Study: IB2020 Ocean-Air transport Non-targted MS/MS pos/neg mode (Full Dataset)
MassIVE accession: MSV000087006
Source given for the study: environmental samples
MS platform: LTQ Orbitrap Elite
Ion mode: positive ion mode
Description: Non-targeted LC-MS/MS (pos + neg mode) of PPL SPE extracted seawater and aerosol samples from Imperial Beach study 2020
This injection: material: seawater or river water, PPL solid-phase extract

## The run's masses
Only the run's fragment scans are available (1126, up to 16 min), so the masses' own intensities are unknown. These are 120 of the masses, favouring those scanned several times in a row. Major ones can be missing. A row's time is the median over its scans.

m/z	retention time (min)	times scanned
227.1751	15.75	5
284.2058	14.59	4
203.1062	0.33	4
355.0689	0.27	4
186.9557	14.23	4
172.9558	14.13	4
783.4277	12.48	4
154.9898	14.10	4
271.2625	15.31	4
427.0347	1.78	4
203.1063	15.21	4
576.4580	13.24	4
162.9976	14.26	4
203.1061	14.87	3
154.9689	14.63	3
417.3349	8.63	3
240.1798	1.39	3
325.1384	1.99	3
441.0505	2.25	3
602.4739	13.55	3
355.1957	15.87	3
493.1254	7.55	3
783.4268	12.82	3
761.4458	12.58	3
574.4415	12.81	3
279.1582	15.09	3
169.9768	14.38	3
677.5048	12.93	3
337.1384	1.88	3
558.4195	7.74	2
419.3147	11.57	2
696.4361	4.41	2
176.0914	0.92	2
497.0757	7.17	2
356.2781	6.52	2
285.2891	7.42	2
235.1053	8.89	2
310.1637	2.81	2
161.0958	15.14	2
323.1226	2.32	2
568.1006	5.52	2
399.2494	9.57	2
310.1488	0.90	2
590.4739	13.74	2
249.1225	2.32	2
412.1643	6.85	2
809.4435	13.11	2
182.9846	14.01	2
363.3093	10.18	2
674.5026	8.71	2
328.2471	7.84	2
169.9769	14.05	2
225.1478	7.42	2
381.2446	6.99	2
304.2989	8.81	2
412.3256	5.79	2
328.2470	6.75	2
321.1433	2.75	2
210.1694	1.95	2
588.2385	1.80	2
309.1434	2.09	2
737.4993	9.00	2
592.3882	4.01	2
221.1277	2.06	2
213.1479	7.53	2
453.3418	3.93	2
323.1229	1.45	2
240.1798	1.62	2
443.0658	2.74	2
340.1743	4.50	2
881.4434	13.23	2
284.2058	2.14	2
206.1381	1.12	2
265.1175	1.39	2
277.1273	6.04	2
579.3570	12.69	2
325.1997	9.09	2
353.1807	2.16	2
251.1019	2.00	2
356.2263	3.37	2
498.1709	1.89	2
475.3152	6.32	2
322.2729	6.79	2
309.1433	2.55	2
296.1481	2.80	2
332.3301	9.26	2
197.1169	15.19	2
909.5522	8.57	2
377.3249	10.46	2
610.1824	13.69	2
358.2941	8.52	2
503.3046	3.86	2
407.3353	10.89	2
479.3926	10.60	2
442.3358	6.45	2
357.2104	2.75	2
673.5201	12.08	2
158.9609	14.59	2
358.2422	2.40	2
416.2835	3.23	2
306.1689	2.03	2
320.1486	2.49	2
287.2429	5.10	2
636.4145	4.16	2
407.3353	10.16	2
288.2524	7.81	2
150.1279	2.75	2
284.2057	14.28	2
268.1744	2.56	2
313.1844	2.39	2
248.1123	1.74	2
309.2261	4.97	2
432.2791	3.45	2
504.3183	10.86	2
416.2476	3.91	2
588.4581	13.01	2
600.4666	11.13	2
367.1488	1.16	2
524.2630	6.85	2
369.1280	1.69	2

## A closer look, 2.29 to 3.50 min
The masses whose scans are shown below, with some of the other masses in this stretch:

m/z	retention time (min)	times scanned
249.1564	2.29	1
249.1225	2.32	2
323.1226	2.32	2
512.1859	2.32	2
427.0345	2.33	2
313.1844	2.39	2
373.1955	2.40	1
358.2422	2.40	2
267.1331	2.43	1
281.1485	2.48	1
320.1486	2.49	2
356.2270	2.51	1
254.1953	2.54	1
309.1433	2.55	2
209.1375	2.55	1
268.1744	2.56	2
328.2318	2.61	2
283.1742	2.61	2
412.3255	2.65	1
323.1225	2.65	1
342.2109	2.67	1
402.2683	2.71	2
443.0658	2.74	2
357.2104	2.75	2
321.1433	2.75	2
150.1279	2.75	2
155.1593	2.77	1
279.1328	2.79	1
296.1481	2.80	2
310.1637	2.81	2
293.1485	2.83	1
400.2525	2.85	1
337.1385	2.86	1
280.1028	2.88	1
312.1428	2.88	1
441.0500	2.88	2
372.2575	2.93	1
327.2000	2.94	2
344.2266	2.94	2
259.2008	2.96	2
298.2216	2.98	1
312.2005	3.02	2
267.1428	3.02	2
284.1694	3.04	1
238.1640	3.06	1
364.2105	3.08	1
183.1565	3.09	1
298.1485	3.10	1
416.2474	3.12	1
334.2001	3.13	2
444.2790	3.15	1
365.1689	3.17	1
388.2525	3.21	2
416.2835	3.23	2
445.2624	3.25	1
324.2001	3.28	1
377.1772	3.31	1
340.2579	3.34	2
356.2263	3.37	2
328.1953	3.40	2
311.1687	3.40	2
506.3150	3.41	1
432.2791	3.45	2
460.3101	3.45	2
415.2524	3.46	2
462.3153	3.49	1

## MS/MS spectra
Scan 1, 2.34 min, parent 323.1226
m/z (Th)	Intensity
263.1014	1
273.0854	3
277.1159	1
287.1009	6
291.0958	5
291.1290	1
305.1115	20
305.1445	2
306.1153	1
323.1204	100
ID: Composition C15H19N2O6+; not identified further. Estimated probability 0.94.
Annotated peaks: 323.1204 C15H19N2O6+ precursor; 305.1115 C15H17N2O5+; 291.0958 C14H15N2O5+; 287.1009 C15H15N2O4+; 277.1159 C14H17N2O4+; 273.0854 C14H13N2O4+

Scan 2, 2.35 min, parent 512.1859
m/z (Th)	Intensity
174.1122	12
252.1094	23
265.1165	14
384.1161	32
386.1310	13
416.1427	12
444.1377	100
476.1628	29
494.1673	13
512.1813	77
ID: Likely calcium adduct ion: CaC18H36N2O12+. Estimated probability 0.55.

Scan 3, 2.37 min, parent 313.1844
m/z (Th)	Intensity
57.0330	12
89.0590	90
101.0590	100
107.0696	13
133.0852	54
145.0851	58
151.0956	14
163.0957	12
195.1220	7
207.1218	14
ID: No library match. Formula candidates: C13H29O8+ 0.68. Top candidate: [M+H]+ of C13H28O8. Assuming C13H29O8+: peaks explained: 207.1218 C9H19O5+, 195.1220 C8H19O5+, 163.0957 C7H15O4+, 151.0956 C6H15O4+, 145.0851 C7H13O3+, 133.0852 C6H13O3+, 107.0696 C4H11O3+, 101.0590 C5H9O2+, 89.0590 C4H9O2+, 57.0330 C3H5O+.

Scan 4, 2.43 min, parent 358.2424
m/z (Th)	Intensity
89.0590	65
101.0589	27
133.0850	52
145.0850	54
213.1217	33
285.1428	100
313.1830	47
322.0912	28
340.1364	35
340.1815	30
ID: Tentative composition C15H36NO8+.

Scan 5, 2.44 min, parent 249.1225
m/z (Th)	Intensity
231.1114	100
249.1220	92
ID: C13H17N2O3+; most likely C13H16N2O3 as [M+H]+. No structure assigned. This scan alone may not settle the call. Estimated probability 0.86.
Ranked candidates for C13H16N2O3 [M+H]+: COc1ccc(C(O)c2nccn2C)cc1OC, p=9%; (2,4-dimethoxyphenyl)-(1-methylimidazol-2-yl)methanol, COc1ccc(C(O)c2nccn2C)c(OC)c1, p=3%; other, p=88%
Annotated peaks: 249.1220 C13H17N2O3+ precursor; 231.1114 C13H15N2O2+

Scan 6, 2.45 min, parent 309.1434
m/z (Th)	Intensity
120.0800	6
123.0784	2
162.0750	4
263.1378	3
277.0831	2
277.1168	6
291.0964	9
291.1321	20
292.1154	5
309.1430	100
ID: Composition C15H21N2O5+; not identified further. Estimated probability 1.00.
Annotated peaks: 309.1430 C15H21N2O5+ precursor; 292.1154 C15H18NO5+; 291.1321 C15H19N2O4+; 277.1168 C14H17N2O4+; 263.1378 C14H19N2O3+; 162.0750 C6H12NO4+; 120.0800 C8H10N+

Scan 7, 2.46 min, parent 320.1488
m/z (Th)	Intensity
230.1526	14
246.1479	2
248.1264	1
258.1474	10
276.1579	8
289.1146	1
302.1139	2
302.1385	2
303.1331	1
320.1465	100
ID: C17H22NO5+; most likely C17H21NO5 as [M+H]+. No structure assigned. Estimated probability 0.86.
Annotated peaks: 320.1465 C17H22NO5+ precursor; 302.1139 C17H18O5+•; 276.1579 C16H22NO3+; 258.1474 C16H20NO2+; 248.1264 C14H18NO3+; 246.1479 C15H20NO2+; 230.1526 C15H20NO+

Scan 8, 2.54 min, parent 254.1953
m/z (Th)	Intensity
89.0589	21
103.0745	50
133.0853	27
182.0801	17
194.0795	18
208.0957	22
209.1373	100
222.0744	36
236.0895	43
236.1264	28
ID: C11H28NO5+; most likely C11H24O5 as [M+NH4]+. No structure assigned. Estimated probability 0.77.
Annotated peaks: 209.1373 C9H21O5+; 133.0853 C6H13O3+; 103.0745 C5H11O2+; 89.0589 C4H9O2+

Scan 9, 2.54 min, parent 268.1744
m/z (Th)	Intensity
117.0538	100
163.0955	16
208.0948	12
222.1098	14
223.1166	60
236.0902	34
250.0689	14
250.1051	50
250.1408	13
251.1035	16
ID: C11H26NO6+; most likely C11H22O6 as [M+NH4]+. No structure assigned. This scan alone may not settle the call. Estimated probability 0.76.
Annotated peaks: 223.1166 C9H19O6+; 163.0955 C7H15O4+; 117.0538 C5H9O3+

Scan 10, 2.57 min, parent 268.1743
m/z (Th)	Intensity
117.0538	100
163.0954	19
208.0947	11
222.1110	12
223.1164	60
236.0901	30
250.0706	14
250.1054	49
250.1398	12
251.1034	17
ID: C11H26NO6+; most likely C11H22O6 as [M+NH4]+. No structure assigned. This scan alone may not settle the call. Estimated probability 0.76.
Annotated peaks: 223.1164 C9H19O6+; 163.0954 C7H15O4+; 117.0538 C5H9O3+

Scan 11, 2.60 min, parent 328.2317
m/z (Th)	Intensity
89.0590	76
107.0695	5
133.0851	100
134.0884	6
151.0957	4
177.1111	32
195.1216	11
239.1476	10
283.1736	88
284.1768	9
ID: [M+NH4]+ of C14H30O7; best candidate, uncertain: CCOCCOCCOCCOCCOCCOCCO. Estimated probability 0.62. Class: Organooxygen compounds.
Ranked candidates for C14H30O7 [M+NH4]+: CCOCCOCCOCCOCCOCCOCCO, p=62%; other, p=38%
Annotated peaks: 283.1736 C12H27O7+; 239.1476 C10H23O6+; 195.1216 C8H19O5+; 177.1111 C8H17O4+; 133.0851 C6H13O3+; 107.0695 C4H11O3+; 89.0590 C4H9O2+

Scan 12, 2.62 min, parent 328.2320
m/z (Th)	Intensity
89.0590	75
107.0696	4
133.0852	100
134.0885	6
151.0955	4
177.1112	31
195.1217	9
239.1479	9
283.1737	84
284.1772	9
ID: [M+NH4]+ of C14H30O7; best candidate, uncertain: CCOCCOCCOCCOCCOCCOCCO. Estimated probability 0.63. Class: Organooxygen compounds.
Ranked candidates for C14H30O7 [M+NH4]+: CCOCCOCCOCCOCCOCCOCCO, p=63%; other, p=37%
Annotated peaks: 283.1737 C12H27O7+; 239.1479 C10H23O6+; 195.1217 C8H19O5+; 177.1112 C8H17O4+; 151.0955 C6H15O4+; 133.0852 C6H13O3+; 107.0696 C4H11O3+; 89.0590 C4H9O2+

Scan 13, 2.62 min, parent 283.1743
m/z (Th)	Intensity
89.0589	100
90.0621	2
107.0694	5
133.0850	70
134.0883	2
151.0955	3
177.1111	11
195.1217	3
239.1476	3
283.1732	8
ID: Level 2: Hexaethylene glycol | C12H26O7 | [M+H]+ | C(COCCOCCOCCO)OCCOCCO. Class: Organic oxygen compounds > Organooxygen compounds.
Annotated peaks: 283.1732 C12H27O7+ precursor; 239.1476 C10H23O6+; 195.1217 C8H19O5+ (*OCCOCCOCCOCCO); 177.1111 C8H17O4+ (*CCOCCOCCOCCO); 151.0955 C6H15O4+ (*OCCOCCOCCO); 133.0850 C6H13O3+ (*CCOCCOCCO); 89.0589 C4H9O2+ (*CCOCCO)

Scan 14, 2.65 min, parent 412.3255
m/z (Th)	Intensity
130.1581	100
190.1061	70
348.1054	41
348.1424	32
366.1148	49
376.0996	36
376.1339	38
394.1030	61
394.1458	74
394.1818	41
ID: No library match. No formula scored well. Fragments with one fitting formula: 130.1581 C8H20N+.

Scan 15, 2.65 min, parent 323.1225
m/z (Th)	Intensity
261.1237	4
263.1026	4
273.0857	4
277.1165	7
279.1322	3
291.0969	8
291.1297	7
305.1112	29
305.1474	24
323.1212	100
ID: Tentative composition C15H19N2O6+.

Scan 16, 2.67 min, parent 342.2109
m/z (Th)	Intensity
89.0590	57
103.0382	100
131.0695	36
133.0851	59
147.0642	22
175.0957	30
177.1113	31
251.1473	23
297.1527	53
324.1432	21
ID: [M+NH4]+ of C14H28O8; a weak lead is CCOC(=O)COCCOCCOCCOCCOCCO or something close to it. Estimated probability 0.51.
Ranked candidates for C14H28O8 [M+NH4]+: CCOC(=O)COCCOCCOCCOCCOCCO, p=42%; other, p=58%
Annotated peaks: 297.1527 C12H25O8+; 251.1473 C11H23O6+; 177.1113 C8H17O4+; 175.0957 C8H15O4+; 147.0642 C6H11O4+; 133.0851 C6H13O3+; 131.0695 C6H11O3+; 103.0382 C4H7O3+; 89.0590 C4H9O2+

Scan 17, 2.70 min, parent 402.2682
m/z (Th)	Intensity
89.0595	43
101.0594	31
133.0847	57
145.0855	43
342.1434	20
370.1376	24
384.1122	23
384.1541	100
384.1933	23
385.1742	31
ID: Tentative composition C17H40NO9+.

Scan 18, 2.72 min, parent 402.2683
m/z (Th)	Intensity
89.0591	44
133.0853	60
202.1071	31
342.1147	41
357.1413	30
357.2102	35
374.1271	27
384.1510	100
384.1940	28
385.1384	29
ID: Tentative composition C17H40NO9+. This scan alone may not settle the call.

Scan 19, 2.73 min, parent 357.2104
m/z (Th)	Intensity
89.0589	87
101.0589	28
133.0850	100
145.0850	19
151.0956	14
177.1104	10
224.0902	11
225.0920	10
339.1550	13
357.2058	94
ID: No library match. Formula candidates: C15H33O9+ 0.60. Top candidate: [M+H]+ of C15H32O9. Assuming C15H33O9+: fragments: 177.1104 C8H17O4+, 151.0956 C6H15O4+, 145.0850 C7H13O3+, 133.0850 C6H13O3+, 101.0589 C5H9O2+, 89.0589 C4H9O2+.

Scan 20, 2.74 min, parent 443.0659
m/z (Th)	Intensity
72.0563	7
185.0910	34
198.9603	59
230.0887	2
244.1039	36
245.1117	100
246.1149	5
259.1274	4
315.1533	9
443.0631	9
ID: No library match. Formula candidates: C18H20ClN2O7S+ 0.49.

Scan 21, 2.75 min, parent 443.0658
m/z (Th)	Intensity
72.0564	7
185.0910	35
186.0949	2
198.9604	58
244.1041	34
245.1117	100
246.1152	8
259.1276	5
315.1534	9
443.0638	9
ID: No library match. Formula candidates: C18H20ClN2O7S+ 0.48.

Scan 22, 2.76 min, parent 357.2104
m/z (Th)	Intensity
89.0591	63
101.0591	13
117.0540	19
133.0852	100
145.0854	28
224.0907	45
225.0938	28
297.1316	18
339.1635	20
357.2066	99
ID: C15H33O9+; most likely C15H32O9 as [M+H]+. No structure assigned. Estimated probability 0.77.
Ranked candidates for C15H32O9 [M+H]+: OCCOCCOCC(COCCOCCO)OCCOCCO, p=20%; 1,3-bis[2-[2-(2-hydroxyethoxy)ethoxy]ethoxy]propan-2-ol, OCCOCCOCCOCC(O)COCCOCCOCCO, p=10%; OCCOCCOCCOCCOCCOCCOCC(O)CO, p=8%; COC(O)COCCOCCOCCOCCOCCOCCO, p=6%; COCC(O)COC(COCCOCCO)COCCOCCO, p=4%; other, p=52%
Annotated peaks: 357.2066 C15H33O9+ precursor; 145.0854 C7H13O3+; 133.0852 C6H13O3+; 117.0540 C5H9O3+; 101.0591 C5H9O2+; 89.0591 C4H9O2+

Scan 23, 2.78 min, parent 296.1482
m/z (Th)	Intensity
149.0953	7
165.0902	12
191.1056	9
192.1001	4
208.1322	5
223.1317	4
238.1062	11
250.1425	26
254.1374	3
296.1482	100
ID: C15H22NO5+; most likely C15H21NO5 as [M+H]+. No structure assigned. Estimated probability 0.94.
Annotated peaks: 296.1482 C15H22NO5+ precursor; 254.1374 C13H20NO4+; 250.1425 C14H20NO3+; 238.1062 C12H16NO4+; 223.1317 C13H19O3+; 208.1322 C12H18NO2+; 192.1001 C11H14NO2+; 191.1056 C12H15O2+; 165.0902 C10H13O2+; 149.0953 C10H13O+

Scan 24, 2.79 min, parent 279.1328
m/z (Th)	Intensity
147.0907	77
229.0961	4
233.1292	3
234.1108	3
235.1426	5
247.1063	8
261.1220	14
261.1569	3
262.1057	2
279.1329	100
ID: [M+H]+ of C14H18N2O4; a weak lead is alpha-ribazole, Cc1cc2ncn(C3OC(CO)C(O)C3O)c2cc1C or something close to it. Estimated probability 0.52. Class: Nucleoside and nucleotide analogues.
Ranked candidates for C14H18N2O4 [M+H]+: alpha-ribazole, Cc1cc2ncn(C3OC(CO)C(O)C3O)c2cc1C, p=48%; other, p=52%
Annotated peaks: 279.1329 C14H19N2O4+ precursor; 261.1220 C14H17N2O3+; 247.1063 C13H15N2O3+; 235.1426 C13H19N2O2+; 229.0961 C13H13N2O2+; 147.0907 C9H11N2+

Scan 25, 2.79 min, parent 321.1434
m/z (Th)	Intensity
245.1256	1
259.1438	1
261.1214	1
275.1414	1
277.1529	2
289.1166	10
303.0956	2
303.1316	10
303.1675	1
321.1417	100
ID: Composition C16H21N2O5+; not identified further. Estimated probability 1.00.
Annotated peaks: 321.1417 C16H21N2O5+ precursor; 303.1316 C16H19N2O4+; 289.1166 C15H17N2O4+; 277.1529 C15H21N2O3+; 261.1214 C14H17N2O3+

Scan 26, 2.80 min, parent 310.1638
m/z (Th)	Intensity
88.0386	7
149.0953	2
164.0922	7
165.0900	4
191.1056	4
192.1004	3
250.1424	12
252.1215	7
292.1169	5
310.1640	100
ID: Composition C16H24NO5+; not identified further. Estimated probability 1.00.
Annotated peaks: 310.1640 C16H24NO5+ precursor; 252.1215 C13H18NO4+; 250.1424 C14H20NO3+; 192.1004 C11H14NO2+; 191.1056 C12H15O2+; 165.0900 C10H13O2+; 149.0953 C10H13O+; 88.0386 C3H6NO2+

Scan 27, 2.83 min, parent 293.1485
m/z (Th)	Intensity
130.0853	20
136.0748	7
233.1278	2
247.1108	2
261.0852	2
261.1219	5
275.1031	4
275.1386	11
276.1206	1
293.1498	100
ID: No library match. No formula scored well. Mass differences fit CH4O to 261.1219. Fragments with one fitting formula: 136.0748 C8H10NO+, 130.0853 C6H12NO2+. Often a marker: 136.0748 (tyrosine immonium); isomers are possible.

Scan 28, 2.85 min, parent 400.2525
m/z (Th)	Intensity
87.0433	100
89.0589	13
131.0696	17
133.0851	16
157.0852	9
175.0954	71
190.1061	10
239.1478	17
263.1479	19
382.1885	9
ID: C17H38NO9+; most likely C17H34O9 as [M+NH4]+. No structure assigned. Estimated probability 0.79.
Annotated peaks: 239.1478 C10H23O6+; 190.1061 C8H16NO4+; 175.0954 C8H15O4+; 157.0852 C8H13O3+; 133.0851 C6H13O3+; 131.0696 C6H11O3+; 89.0589 C4H9O2+; 87.0433 C4H7O2+

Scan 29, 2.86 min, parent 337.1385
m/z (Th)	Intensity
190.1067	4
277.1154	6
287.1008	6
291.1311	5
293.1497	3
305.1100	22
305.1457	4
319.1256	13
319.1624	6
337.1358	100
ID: Tentative composition C16H21N2O6+.

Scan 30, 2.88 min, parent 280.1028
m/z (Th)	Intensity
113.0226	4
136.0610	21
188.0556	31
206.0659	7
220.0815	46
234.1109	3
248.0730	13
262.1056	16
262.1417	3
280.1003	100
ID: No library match. Formula candidates: C11H14N5O4+ 0.22. Mass differences fit C2H4O2 to 220.0815. Fragments with one fitting formula: 136.0610 C5H6N5+, 113.0226 C5H5O3+. Often a marker: 136.0610 (protonated adenine); isomers are possible.

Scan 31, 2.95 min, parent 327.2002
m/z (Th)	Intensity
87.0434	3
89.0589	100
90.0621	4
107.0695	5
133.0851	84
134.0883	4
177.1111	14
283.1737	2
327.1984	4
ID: Composition C14H31O8+; not identified further. Estimated probability 1.00. Class: Organooxygen compounds.
Annotated peaks: 327.1984 C14H31O8+ precursor; 177.1111 C8H17O4+; 133.0851 C6H13O3+; 107.0695 C4H11O3+; 89.0589 C4H9O2+

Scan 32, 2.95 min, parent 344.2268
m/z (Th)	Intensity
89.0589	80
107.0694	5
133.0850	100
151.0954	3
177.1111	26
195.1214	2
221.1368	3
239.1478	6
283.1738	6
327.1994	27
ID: Best structure, with high confidence: heptaethylene glycol, OCCOCCOCCOCCOCCOCCOCCO (C14H30O8, [M+NH4]+). Estimated probability 0.96. Class: Organooxygen compounds.
Ranked candidates for C14H30O8 [M+NH4]+: heptaethylene glycol, OCCOCCOCCOCCOCCOCCOCCO, p=96%; other, p=4%
Annotated peaks: 327.1994 C14H31O8+; 283.1738 C12H27O7+ (*OCCOCCOCCOCCOCCOCCO); 239.1478 C10H23O6+ (*OCCOCCOCCOCCOCCO); 177.1111 C8H17O4+ (*CCOCCOCCOCCO); 133.0850 C6H13O3+ (*CCOCCOCCO); 107.0694 C4H11O3+ (*OCCOCCO); 89.0589 C4H9O2+ (*CCOCCO)

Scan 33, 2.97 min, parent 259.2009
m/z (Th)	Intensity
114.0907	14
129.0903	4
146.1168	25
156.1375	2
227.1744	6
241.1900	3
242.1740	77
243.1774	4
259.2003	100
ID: C13H27N2O3+; most likely C13H26N2O3 as [M+H]+. No structure assigned. Estimated probability 1.00. Class: Fatty Acyls.
Ranked candidates for C13H26N2O3 [M+H]+: methyl 6-(6-aminohexanoylamino)hexanoate, COC(=O)CCCCCNC(=O)CCCCCN (in silico), p=21%; other, p=79%
Annotated peaks: 259.2003 C13H27N2O3+ precursor; 242.1740 C13H24NO3+; 227.1744 C12H23N2O2+; 146.1168 C7H16NO2+; 129.0903 C7H13O2+; 114.0907 C6H12NO+

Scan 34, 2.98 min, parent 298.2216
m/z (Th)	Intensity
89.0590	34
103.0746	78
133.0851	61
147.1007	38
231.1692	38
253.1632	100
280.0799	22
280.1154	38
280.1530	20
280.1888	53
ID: C13H32NO6+; most likely C13H28O6 as [M+NH4]+. No structure assigned. Estimated probability 0.77.
Annotated peaks: 253.1632 C11H25O6+; 147.1007 C7H15O3+; 133.0851 C6H13O3+; 103.0746 C5H11O2+; 89.0590 C4H9O2+

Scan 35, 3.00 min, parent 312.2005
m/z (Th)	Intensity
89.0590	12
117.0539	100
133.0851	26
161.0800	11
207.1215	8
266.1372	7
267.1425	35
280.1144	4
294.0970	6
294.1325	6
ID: C13H30NO7+; most likely C13H26O7 as [M+NH4]+. No structure assigned. Estimated probability 0.90.
Ranked candidates for C13H26O7 [M+NH4]+: CCOCCOCCOCCOCCOCC(=O)OC, p=8%; CCOC(=O)CCOCCOCCOCCOCCO, p=7%; other, p=85%
Annotated peaks: 267.1425 C11H23O7+; 207.1215 C9H19O5+; 161.0800 C7H13O4+; 133.0851 C6H13O3+; 117.0539 C5H9O3+; 89.0590 C4H9O2+

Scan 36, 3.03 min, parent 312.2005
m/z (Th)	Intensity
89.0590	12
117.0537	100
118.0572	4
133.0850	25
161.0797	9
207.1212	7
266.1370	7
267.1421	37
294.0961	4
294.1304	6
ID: C13H30NO7+; most likely C13H26O7 as [M+NH4]+. No structure assigned. Estimated probability 0.90.
Ranked candidates for C13H26O7 [M+NH4]+: CCOCCOCCOCCOCCOCC(=O)OC, p=8%; CCOC(=O)CCOCCOCCOCCOCCO, p=7%; other, p=85%
Annotated peaks: 267.1421 C11H23O7+; 207.1212 C9H19O5+; 161.0797 C7H13O4+; 133.0850 C6H13O3+; 117.0537 C5H9O3+; 89.0590 C4H9O2+

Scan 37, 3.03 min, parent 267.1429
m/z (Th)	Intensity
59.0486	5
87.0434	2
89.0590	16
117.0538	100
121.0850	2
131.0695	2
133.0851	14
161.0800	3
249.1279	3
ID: Composition C11H23O7+; not identified further. Estimated probability 1.00. Class: Carboxylic acids and derivatives.
Annotated peaks: 133.0851 C6H13O3+; 117.0538 C5H9O3+; 89.0590 C4H9O2+; 59.0486 C3H7O+

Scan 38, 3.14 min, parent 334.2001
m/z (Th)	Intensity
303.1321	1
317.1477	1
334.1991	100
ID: Composition C19H28NO4+; not identified further. This scan alone may not settle the call.

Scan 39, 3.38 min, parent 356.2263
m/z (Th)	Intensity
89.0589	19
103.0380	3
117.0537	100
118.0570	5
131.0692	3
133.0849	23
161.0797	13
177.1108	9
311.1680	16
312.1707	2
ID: C15H34NO8+; most likely C15H30O8 as [M+NH4]+. No structure assigned. Estimated probability 0.96.
Annotated peaks: 311.1680 C13H27O8+; 177.1108 C8H17O4+; 161.0797 C7H13O4+; 133.0849 C6H13O3+; 117.0537 C5H9O3+; 89.0589 C4H9O2+

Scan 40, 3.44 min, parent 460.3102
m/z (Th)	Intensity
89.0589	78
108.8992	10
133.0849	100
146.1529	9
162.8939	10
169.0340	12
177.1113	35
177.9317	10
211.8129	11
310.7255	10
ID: C20H46NO10+; most likely C20H42O10 as [M+NH4]+. No structure assigned. Estimated probability 0.93. Class: Organooxygen compounds.
Ranked candidates for C20H42O10 [M+NH4]+: OCCOCCOCCOCCOCCCCOCCOCCOCCOCCO, p=48%; PEG-10EO, CCOCCOCCOCCOCCOCCOCCOCCOCCOCCO, p=8%; other, p=44%
Annotated peaks: 177.1113 C8H17O4+; 169.0340 C4H9O7+; 133.0849 C6H13O3+; 89.0589 C4H9O2+

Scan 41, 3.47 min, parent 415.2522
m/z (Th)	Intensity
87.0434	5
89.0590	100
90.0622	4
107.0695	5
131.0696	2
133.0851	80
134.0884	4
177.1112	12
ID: Level 3: C18H38O10 | [M+H]+ | Nonaethylene glycol or isomer | OCCOCCOCCOCCOCCOCCOCCOCCOCCO. Compound class: Organic oxygen compounds / Organooxygen compounds.
Annotated peaks: 177.1112 C8H17O4+; 133.0851 C6H13O3+; 131.0696 C6H11O3+; 107.0695 C4H11O3+; 89.0590 C4H9O2+; 87.0434 C4H7O2+

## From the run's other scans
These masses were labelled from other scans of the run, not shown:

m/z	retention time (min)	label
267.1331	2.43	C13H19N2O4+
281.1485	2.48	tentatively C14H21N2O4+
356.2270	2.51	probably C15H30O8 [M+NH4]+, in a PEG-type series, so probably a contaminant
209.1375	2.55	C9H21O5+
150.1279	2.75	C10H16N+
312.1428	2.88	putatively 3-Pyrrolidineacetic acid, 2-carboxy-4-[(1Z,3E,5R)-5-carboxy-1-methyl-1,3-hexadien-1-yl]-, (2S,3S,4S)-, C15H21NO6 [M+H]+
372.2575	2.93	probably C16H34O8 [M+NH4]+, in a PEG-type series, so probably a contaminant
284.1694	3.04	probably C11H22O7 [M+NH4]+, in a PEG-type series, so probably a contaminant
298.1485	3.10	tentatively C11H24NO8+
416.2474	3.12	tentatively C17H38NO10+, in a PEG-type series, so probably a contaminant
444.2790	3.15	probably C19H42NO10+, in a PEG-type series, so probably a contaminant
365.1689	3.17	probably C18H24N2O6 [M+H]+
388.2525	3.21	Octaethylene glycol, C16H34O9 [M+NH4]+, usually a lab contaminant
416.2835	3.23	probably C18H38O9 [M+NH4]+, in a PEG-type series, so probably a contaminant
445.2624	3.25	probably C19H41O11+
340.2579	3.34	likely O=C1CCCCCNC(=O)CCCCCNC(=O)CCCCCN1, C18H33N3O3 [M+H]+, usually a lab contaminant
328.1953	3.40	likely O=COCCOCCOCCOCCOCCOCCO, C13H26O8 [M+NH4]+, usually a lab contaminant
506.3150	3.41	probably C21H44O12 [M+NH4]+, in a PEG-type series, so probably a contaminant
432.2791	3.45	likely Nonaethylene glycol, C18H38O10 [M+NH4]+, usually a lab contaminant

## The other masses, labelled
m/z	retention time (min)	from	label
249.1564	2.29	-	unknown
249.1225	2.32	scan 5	probably C13H16N2O3 [M+H]+
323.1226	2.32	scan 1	C15H19N2O6+
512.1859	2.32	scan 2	probably a calcium adduct ion
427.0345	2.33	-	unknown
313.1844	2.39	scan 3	unknown
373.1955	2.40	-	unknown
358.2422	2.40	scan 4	tentatively C15H36NO8+
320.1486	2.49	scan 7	probably C17H21NO5 [M+H]+
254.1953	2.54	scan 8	probably C11H24O5 [M+NH4]+
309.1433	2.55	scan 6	C15H21N2O5+
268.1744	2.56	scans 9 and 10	probably C11H22O6 [M+NH4]+, in a PEG-type series, so probably a contaminant
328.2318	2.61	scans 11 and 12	tentatively CCOCCOCCOCCOCCOCCOCCO, C14H30O7 [M+NH4]+, usually a lab contaminant
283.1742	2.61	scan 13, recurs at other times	putatively Hexaethylene glycol, C12H26O7 [M+H]+, usually a lab contaminant (perhaps background, or a peak's tail)
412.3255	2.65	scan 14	unknown
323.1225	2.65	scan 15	tentatively C15H19N2O6+
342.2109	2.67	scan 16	tentatively CCOC(=O)COCCOCCOCCOCCOCCO or an isomer, C14H28O8 [M+NH4]+, usually a lab contaminant
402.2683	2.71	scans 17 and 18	tentatively C17H40NO9+
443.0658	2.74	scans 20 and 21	unknown
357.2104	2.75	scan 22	probably C15H32O9 [M+H]+
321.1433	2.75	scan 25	C16H21N2O5+
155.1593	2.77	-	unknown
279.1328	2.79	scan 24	tentatively alpha-ribazole or an isomer, C14H18N2O4 [M+H]+
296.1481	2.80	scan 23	probably C15H21NO5 [M+H]+
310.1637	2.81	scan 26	C16H24NO5+
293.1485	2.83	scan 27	unknown
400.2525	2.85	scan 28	probably C17H34O9 [M+NH4]+, in a PEG-type series, so probably a contaminant
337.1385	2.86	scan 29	tentatively C16H21N2O6+
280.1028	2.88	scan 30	unknown
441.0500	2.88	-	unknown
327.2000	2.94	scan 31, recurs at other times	C14H31O8+ (perhaps background, or a peak's tail)
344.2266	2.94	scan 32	heptaethylene glycol, C14H30O8 [M+NH4]+, usually a lab contaminant
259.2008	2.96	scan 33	probably C13H26N2O3 [M+H]+
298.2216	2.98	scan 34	probably C13H28O6 [M+NH4]+
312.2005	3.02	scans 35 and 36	probably C13H26O7 [M+NH4]+, in a PEG-type series, so probably a contaminant
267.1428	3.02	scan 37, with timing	probably [M+H]+ of the molecule that gives 284.1694 (C11H22O7), in a PEG-type series, so probably a contaminant
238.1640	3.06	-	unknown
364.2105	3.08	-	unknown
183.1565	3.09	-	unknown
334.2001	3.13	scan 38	probably C19H28NO4+
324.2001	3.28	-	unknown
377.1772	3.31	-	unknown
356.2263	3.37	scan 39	probably C15H30O8 [M+NH4]+, in a PEG-type series, so probably a contaminant
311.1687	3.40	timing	probably [M+H]+ of the molecule that gives 328.1953 (likely O=COCCOCCOCCOCCOCCOCCO), usually a lab contaminant
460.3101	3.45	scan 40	probably C20H42O10 [M+NH4]+, in a PEG-type series, so probably a contaminant
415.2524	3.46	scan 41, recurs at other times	tentatively Nonaethylene glycol or an isomer, C18H38O10 [M+H]+, usually a lab contaminant (perhaps background, or a peak's tail)
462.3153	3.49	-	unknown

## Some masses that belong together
- At 3.04 min, 2 masses probably come from one molecule, C11H22O7, in a PEG-type series, so probably a contaminant: 284.1694 [M+NH4]+ and 267.1428 [M+H]+.
- At 3.40 min, 2 masses probably come from one molecule, likely O=COCCOCCOCCOCCOCCOCCO (C13H26O8), usually a lab contaminant: 328.1953 [M+NH4]+ and 311.1687 [M+H]+.